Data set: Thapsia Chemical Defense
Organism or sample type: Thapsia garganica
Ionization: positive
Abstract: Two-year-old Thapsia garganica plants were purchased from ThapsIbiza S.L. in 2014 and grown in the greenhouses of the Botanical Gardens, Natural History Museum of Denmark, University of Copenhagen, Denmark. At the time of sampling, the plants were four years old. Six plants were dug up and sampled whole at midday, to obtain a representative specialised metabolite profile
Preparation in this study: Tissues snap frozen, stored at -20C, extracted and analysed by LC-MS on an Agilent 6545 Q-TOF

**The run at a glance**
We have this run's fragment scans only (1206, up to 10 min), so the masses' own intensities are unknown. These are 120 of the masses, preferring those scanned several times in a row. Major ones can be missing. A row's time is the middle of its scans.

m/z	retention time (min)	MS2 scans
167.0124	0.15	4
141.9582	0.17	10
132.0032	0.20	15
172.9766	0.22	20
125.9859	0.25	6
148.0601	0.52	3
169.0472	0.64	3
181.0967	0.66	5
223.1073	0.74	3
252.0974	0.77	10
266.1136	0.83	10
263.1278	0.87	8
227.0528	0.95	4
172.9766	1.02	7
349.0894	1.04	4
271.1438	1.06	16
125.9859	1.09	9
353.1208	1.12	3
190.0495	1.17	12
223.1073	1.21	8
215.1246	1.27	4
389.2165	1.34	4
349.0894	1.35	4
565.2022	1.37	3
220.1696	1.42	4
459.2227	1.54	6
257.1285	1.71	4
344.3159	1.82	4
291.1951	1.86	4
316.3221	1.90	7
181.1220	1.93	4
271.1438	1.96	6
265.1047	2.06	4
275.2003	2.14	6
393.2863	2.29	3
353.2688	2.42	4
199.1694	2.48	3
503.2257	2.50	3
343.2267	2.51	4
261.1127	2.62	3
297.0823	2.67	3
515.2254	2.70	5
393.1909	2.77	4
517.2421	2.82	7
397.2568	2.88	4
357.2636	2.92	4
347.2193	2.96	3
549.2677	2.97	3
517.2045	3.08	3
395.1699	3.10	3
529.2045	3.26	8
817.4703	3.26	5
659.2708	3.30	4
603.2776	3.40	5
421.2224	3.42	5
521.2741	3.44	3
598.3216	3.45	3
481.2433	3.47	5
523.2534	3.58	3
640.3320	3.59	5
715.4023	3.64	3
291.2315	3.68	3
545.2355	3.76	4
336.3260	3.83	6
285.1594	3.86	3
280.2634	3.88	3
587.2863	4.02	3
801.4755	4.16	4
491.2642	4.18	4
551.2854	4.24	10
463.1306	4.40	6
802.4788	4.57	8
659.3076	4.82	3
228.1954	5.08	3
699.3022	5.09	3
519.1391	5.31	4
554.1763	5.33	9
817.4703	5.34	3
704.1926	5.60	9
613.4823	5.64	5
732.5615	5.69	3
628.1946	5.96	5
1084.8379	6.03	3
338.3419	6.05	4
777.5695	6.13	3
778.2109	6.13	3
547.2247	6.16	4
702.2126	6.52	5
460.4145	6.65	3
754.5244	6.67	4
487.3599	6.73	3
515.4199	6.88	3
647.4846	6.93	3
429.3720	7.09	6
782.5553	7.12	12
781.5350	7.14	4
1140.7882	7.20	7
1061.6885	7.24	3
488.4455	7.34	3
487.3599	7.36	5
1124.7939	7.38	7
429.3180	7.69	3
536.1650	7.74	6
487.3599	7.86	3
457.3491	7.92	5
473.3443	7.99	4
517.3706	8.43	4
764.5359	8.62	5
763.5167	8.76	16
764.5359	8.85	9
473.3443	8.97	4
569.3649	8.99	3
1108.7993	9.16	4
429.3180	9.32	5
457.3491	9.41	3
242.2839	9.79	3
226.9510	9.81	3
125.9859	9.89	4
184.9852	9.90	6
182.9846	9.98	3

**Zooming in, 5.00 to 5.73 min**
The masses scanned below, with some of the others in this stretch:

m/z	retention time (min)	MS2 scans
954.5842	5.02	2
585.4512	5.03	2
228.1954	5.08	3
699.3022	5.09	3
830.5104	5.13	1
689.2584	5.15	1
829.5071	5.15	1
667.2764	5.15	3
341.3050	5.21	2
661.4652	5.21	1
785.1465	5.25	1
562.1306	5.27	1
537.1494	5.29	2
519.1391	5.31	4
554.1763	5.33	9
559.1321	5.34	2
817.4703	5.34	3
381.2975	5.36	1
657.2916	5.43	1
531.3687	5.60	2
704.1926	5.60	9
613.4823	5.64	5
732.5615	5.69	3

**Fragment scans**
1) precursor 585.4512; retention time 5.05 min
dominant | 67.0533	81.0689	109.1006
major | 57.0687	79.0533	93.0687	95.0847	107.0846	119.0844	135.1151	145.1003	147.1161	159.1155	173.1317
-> Best ion formula, uncertain: C37H61O5+.
Annotated peaks:
  173.1317 C13H17+
  159.1155 C12H15+
  147.1161 C11H15+
  145.1003 C11H13+
  119.0844 C9H11+
  109.1006 C8H13+
  107.0846 C8H11+
  95.0847 C7H11+
  93.0687 C7H9+
  81.0689 C6H9+
  79.0533 C6H7+
  67.0533 C5H7+
  57.0687 C4H9+

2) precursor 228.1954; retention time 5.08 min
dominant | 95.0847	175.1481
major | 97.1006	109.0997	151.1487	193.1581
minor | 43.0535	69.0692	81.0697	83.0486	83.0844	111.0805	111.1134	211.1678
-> The ion is C13H26NO2+. Confidence 1.00.
Annotated peaks:
  211.1678 C13H23O2+ loss of NH3
  193.1581 C13H21O+ loss of H2O + NH3
  175.1481 C13H19+ loss of 2 H2O + NH3
  151.1487 C11H19+ loss of C2H7NO2
  111.0805 C7H11O+
  109.0997 C8H13+
  97.1006 C7H13+
  95.0847 C7H11+
  83.0844 C6H11+
  83.0486 C5H7O+
  81.0697 C6H9+
  69.0692 C5H9+
  43.0535 C3H7+

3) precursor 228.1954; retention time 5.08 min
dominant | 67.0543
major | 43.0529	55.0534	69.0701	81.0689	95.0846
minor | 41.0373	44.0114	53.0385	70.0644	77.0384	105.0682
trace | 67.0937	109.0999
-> Likely formula C13H25NO2 ([M+H]+, ion C13H26NO2+). Confidence 0.95.
Possible structures for C13H25NO2 [M+H]+ (probability):
  13-oxotridecanamide, NC(=O)CCCCCCCCCCCC=O 0.09
  12-oxotridecanamide, CC(=O)CCCCCCCCCCC(N)=O 0.06
  other 0.85
Annotated peaks:
  95.0846 C7H11+
  81.0689 C6H9+
  77.0384 C6H5+
  70.0644 C4H8N+
  69.0701 C5H9+
  67.0543 C5H7+
  55.0534 C4H7+
  53.0385 C4H5+
  43.0529 C3H7+
  41.0373 C3H5+

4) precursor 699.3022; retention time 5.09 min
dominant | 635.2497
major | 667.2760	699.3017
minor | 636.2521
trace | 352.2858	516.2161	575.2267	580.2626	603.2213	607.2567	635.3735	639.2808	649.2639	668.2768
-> Likely formula C38H42N4O9 ([M+H]+, ion C38H43N4O9+). Confidence 0.96. Class: Tetrapyrroles and derivatives.
Possible structures for C38H42N4O9 [M+H]+ (probability):
  COC(=O)CCC1=C(CC(=O)OC)c2cc3[nH]c(cc4nc(cc5[nH]c(cc1n2)c(CCC(=O)OC)c5CC(=O)OC)C(C)(C)C4=O)c(C)c3C 0.10
  COC(=O)CCC1=C(CC(=O)OC)c2cc3[nH]c(cc4nc(cc5[nH]c(cc1n2)c(CCC(=O)OC)c5CC(=O)OC)C(=O)C4(C)C)c(C)c3C 0.08
  CCc1c(C)c2cc3[nH]c(cc4nc(c(C(C(=O)OC)C(=O)OC)c5nc(cc1[nH]2)C(C)=C5C(=O)OC)C(CCC(=O)OC)C4C)c(C)c3C=O (in silico) 0.04
  other 0.78
Annotated peaks:
  699.3017 C38H43N4O9+ precursor
  667.2760 C37H39N4O8+ loss of CH4O
  635.2497 C36H35N4O7+

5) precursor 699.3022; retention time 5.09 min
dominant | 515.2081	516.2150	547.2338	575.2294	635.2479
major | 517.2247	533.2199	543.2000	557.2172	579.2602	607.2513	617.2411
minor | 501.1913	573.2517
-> Likely formula C38H42N4O9 ([M+H]+, ion C38H43N4O9+). Confidence 0.79. Class: Tetrapyrroles and derivatives.
Annotated peaks:
  635.2479 C36H35N4O7+
  617.2411 C36H33N4O6+
  607.2513 C35H35N4O6+ loss of C3H8O3
  557.2172 C33H33O8+
  543.2000 C32H31O8+
  501.1913 C30H29O7+

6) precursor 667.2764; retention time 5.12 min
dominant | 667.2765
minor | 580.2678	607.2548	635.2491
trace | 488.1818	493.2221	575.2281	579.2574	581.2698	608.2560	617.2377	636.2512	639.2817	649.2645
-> Likely formula C37H38N4O8 ([M+H]+, ion C37H39N4O8+). Confidence 0.97. Class: Tetrapyrroles and derivatives.
Annotated peaks:
  667.2765 C37H39N4O8+ precursor
  649.2645 C37H37N4O7+ loss of H2O
  639.2817 C36H39N4O7+ loss of CO
  635.2491 C36H35N4O7+ loss of CH4O
  607.2548 C35H35N4O6+ loss of C2H4O2
  579.2574 C34H35N4O5+ loss of C3H4O3
  575.2281 C34H31N4O5+ loss of C3H8O3

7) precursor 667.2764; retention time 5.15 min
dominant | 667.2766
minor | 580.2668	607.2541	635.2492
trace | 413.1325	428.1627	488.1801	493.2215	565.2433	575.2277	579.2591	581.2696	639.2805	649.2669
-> Likely formula C37H38N4O8 ([M+H]+, ion C37H39N4O8+). Confidence 0.97. Class: Tetrapyrroles and derivatives.
Annotated peaks:
  667.2766 C37H39N4O8+ precursor
  649.2669 C37H37N4O7+ loss of H2O
  639.2805 C36H39N4O7+ loss of CO
  635.2492 C36H35N4O7+ loss of CH4O
  607.2541 C35H35N4O6+ loss of C2H4O2
  579.2591 C34H35N4O5+ loss of C3H4O3
  575.2277 C34H31N4O5+ loss of C3H8O3
  565.2433 C33H33N4O5+
  488.1801 C27H26N3O6+
  428.1627 C30H22NO2+

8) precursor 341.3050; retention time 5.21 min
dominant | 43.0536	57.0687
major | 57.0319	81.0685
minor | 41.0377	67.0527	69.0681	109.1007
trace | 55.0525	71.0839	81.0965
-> Likely formula C21H40O3 ([M+H]+, ion C21H41O3+). Confidence 0.74.
Possible structures for C21H40O3 [M+H]+ (probability):
  Glycidyl stearate, CCCCCCCCCCCCCCCCCC(=O)OCC1CO1 0.33
  oxiran-2-ylmethyl 16-methylheptadecanoate, CC(C)CCCCCCCCCCCCCCC(=O)OCC1CO1 0.04
  oxiran-2-ylmethyl 2-octyldecanoate, CCCCCCCCC(CCCCCCCC)C(=O)OCC1CO1 0.04
  other 0.59
Annotated peaks:
  109.1007 C8H13+
  81.0685 C6H9+
  57.0687 C4H9+
  43.0536 C3H7+
  41.0377 C3H5+

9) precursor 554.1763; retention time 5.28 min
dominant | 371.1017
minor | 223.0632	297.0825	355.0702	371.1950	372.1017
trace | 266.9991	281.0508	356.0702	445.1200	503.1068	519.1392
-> Reads as siloxane background ion. Confidence 0.95.

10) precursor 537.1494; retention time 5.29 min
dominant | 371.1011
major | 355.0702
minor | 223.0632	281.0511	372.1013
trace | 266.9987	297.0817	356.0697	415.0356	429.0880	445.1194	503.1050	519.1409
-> Reads as siloxane background ion. Confidence 0.95.

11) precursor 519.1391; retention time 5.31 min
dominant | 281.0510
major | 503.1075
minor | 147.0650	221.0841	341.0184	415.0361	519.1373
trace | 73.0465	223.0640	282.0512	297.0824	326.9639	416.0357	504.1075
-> Reads as siloxane background ion. Confidence 0.95.

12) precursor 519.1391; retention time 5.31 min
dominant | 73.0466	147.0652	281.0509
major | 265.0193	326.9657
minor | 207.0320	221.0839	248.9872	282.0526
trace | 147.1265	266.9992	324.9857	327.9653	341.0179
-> Reads as siloxane background ion. Confidence 0.95.

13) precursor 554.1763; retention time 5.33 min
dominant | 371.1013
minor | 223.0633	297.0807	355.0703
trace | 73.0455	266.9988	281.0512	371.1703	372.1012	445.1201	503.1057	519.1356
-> Reads as siloxane background ion. Confidence 0.95.

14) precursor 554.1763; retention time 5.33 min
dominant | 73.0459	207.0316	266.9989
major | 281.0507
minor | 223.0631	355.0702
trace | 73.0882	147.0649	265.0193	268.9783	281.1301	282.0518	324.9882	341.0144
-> Reads as siloxane background ion. Confidence 0.95.

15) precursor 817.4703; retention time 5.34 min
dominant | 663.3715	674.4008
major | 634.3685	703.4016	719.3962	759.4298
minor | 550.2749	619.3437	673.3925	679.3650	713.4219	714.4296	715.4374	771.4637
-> Best ion formula, uncertain: C43H70NaO13+. This scan alone may not settle the call. Confidence 0.74.
Annotated peaks:
  771.4637 C42H68NaO11+ loss of CH2O2

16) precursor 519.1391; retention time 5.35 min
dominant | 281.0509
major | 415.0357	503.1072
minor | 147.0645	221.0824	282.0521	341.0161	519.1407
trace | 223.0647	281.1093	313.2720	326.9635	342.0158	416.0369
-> Reads as siloxane background ion. Confidence 0.95.

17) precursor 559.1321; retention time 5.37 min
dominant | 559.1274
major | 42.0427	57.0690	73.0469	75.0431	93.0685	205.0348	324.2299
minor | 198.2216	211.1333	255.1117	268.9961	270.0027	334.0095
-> By mass alone: 75.0431 C3H7O2+, 57.0690 C4H9+.

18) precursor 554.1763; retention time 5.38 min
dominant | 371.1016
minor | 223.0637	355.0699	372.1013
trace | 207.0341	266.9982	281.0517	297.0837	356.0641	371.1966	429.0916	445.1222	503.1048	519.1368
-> Reads as siloxane background ion. Confidence 0.95.

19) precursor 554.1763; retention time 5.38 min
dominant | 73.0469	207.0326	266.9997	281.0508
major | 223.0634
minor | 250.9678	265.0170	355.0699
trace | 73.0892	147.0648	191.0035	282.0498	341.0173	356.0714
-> Reads as siloxane background ion. Confidence 0.95.

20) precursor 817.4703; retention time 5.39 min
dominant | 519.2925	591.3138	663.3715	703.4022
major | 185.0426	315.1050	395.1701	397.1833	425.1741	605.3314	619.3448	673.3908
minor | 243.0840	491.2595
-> Best ion formula, uncertain: C43H70NaO13+. This scan alone may not settle the call. Confidence 0.80.
Annotated peaks:
  395.1701 C20H27O8+

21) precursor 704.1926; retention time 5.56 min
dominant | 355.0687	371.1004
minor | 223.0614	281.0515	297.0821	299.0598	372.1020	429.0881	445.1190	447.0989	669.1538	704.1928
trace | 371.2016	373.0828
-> Reads as siloxane background ion. Confidence 0.95.

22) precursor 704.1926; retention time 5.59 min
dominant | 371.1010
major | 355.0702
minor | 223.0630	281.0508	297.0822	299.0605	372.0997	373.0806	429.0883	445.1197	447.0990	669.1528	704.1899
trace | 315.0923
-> Reads as siloxane background ion. Confidence 0.95.

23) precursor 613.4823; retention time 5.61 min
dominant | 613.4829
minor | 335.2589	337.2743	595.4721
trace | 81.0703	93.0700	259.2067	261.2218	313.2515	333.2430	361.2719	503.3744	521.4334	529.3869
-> The ion is C39H65O5+. Confidence 1.00. Class: Glycerolipids.
Annotated peaks:
  613.4829 C39H65O5+ precursor
  595.4721 C39H63O4+ loss of H2O
  529.3869 C33H53O5+ loss of C6H12
  521.4334 C36H57O2+ loss of C3H8O3
  503.3744 C31H51O5+
  361.2719 C23H37O3+
  337.2743 C21H37O3+
  335.2589 C21H35O3+
  333.2430 C21H33O3+
  313.2515 C22H33O+
  261.2218 C18H29O+
  259.2067 C18H27O+
  93.0700 C7H9+
  81.0703 C6H9+

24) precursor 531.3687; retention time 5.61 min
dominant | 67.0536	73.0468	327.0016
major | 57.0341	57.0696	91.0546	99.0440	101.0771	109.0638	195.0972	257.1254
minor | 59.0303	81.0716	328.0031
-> Best ion formula, uncertain: C32H51O6+. This scan alone may not settle the call.

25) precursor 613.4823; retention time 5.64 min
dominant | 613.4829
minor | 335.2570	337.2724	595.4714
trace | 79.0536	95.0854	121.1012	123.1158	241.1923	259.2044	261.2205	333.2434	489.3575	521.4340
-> The ion is C39H65O5+. Confidence 1.00. Class: Glycerolipids.
Annotated peaks:
  613.4829 C39H65O5+ precursor
  595.4714 C39H63O4+ loss of H2O
  521.4340 C36H57O2+ loss of C3H8O3
  489.3575 C30H49O5+
  337.2724 C21H37O3+
  335.2570 C21H35O3+
  333.2434 C21H33O3+
  261.2205 C18H29O+
  259.2044 C18H27O+
  123.1158 C9H15+
  121.1012 C9H13+
  95.0854 C7H11+
  79.0536 C6H7+

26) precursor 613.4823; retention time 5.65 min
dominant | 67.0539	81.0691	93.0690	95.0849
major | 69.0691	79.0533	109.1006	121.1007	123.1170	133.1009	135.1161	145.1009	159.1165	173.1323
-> The ion is C39H65O5+. Confidence 1.00. Class: Glycerolipids.
Annotated peaks:
  173.1323 C13H17+
  159.1165 C12H15+
  145.1009 C11H13+
  135.1161 C10H15+
  133.1009 C10H13+
  123.1170 C9H15+
  121.1007 C9H13+
  109.1006 C8H13+
  95.0849 C7H11+
  93.0690 C7H9+
  81.0691 C6H9+
  79.0533 C6H7+
  69.0691 C5H9+
  67.0539 C5H7+

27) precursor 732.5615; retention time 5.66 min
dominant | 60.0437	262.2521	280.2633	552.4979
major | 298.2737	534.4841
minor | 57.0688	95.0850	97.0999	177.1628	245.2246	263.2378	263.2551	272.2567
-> Likely formula C40H77NO10 ([M+H]+, ion C40H78NO10+). Confidence 0.95. Class: Sphingolipids.
Annotated peaks:
  552.4979 C34H66NO4+
  534.4841 C34H64NO3+
  298.2737 C18H36NO2+
  280.2633 C18H34NO+
  272.2567 C16H34NO2+
  263.2378 C18H31O+
  262.2521 C18H32N+
  245.2246 C18H29+
  177.1628 C13H21+
  97.0999 C7H13+
  95.0850 C7H11+
  60.0437 C2H6NO+
  57.0688 C4H9+

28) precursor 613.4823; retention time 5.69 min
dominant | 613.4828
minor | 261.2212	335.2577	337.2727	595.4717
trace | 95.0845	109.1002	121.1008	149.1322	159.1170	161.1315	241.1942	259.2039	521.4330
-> The ion is C39H65O5+. Confidence 1.00. Class: Glycerolipids.
Annotated peaks:
  613.4828 C39H65O5+ precursor
  595.4717 C39H63O4+ loss of H2O
  521.4330 C36H57O2+ loss of C3H8O3
  337.2727 C21H37O3+
  335.2577 C21H35O3+
  261.2212 C18H29O+
  259.2039 C18H27O+
  241.1942 C18H25+
  161.1315 C12H17+
  159.1170 C12H15+
  149.1322 C11H17+
  121.1008 C9H13+
  109.1002 C8H13+
  95.0845 C7H11+

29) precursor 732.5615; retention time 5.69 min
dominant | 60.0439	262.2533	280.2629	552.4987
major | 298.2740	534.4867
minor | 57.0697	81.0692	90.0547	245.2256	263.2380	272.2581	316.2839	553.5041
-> Likely formula C40H77NO10 ([M+H]+, ion C40H78NO10+). Confidence 0.96. Class: Sphingolipids.
Annotated peaks:
  552.4987 C34H66NO4+
  534.4867 C34H64NO3+
  316.2839 C18H38NO3+
  298.2740 C18H36NO2+
  280.2629 C18H34NO+
  272.2581 C16H34NO2+
  263.2380 C18H31O+
  262.2533 C18H32N+
  245.2256 C18H29+
  90.0547 C3H8NO2+
  81.0692 C6H9+
  60.0439 C2H6NO+
  57.0697 C4H9+

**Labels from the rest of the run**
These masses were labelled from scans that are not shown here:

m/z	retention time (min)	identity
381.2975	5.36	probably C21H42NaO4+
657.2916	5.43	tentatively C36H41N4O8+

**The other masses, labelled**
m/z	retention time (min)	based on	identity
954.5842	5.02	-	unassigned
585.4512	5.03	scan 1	tentatively C37H61O5+
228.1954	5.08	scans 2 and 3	probably C13H25NO2 [M+H]+
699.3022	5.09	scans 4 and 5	probably C38H42N4O9 [M+H]+
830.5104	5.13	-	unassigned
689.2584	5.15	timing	probably [M+Na]+ of the molecule that gives 667.2764 (C37H38N4O8)
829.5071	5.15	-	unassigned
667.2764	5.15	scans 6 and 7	probably C37H38N4O8 [M+H]+
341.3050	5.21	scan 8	probably C21H40O3 [M+H]+
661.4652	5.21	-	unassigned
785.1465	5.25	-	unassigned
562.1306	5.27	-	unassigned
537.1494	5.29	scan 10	probably a siloxane background ion
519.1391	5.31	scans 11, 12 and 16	probably a siloxane background ion
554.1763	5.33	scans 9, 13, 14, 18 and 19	probably a siloxane background ion
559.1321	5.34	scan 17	unassigned
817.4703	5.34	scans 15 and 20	tentatively C43H70NaO13+
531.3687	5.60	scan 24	tentatively C32H51O6+
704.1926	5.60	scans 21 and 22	probably a siloxane background ion
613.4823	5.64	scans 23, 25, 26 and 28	C39H65O5+
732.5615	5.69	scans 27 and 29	probably C40H77NO10 [M+H]+

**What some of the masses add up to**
- At 5.15 min, 2 masses probably come from one molecule, C37H38N4O8: 667.2764 [M+H]+ and 689.2584 [M+Na]+.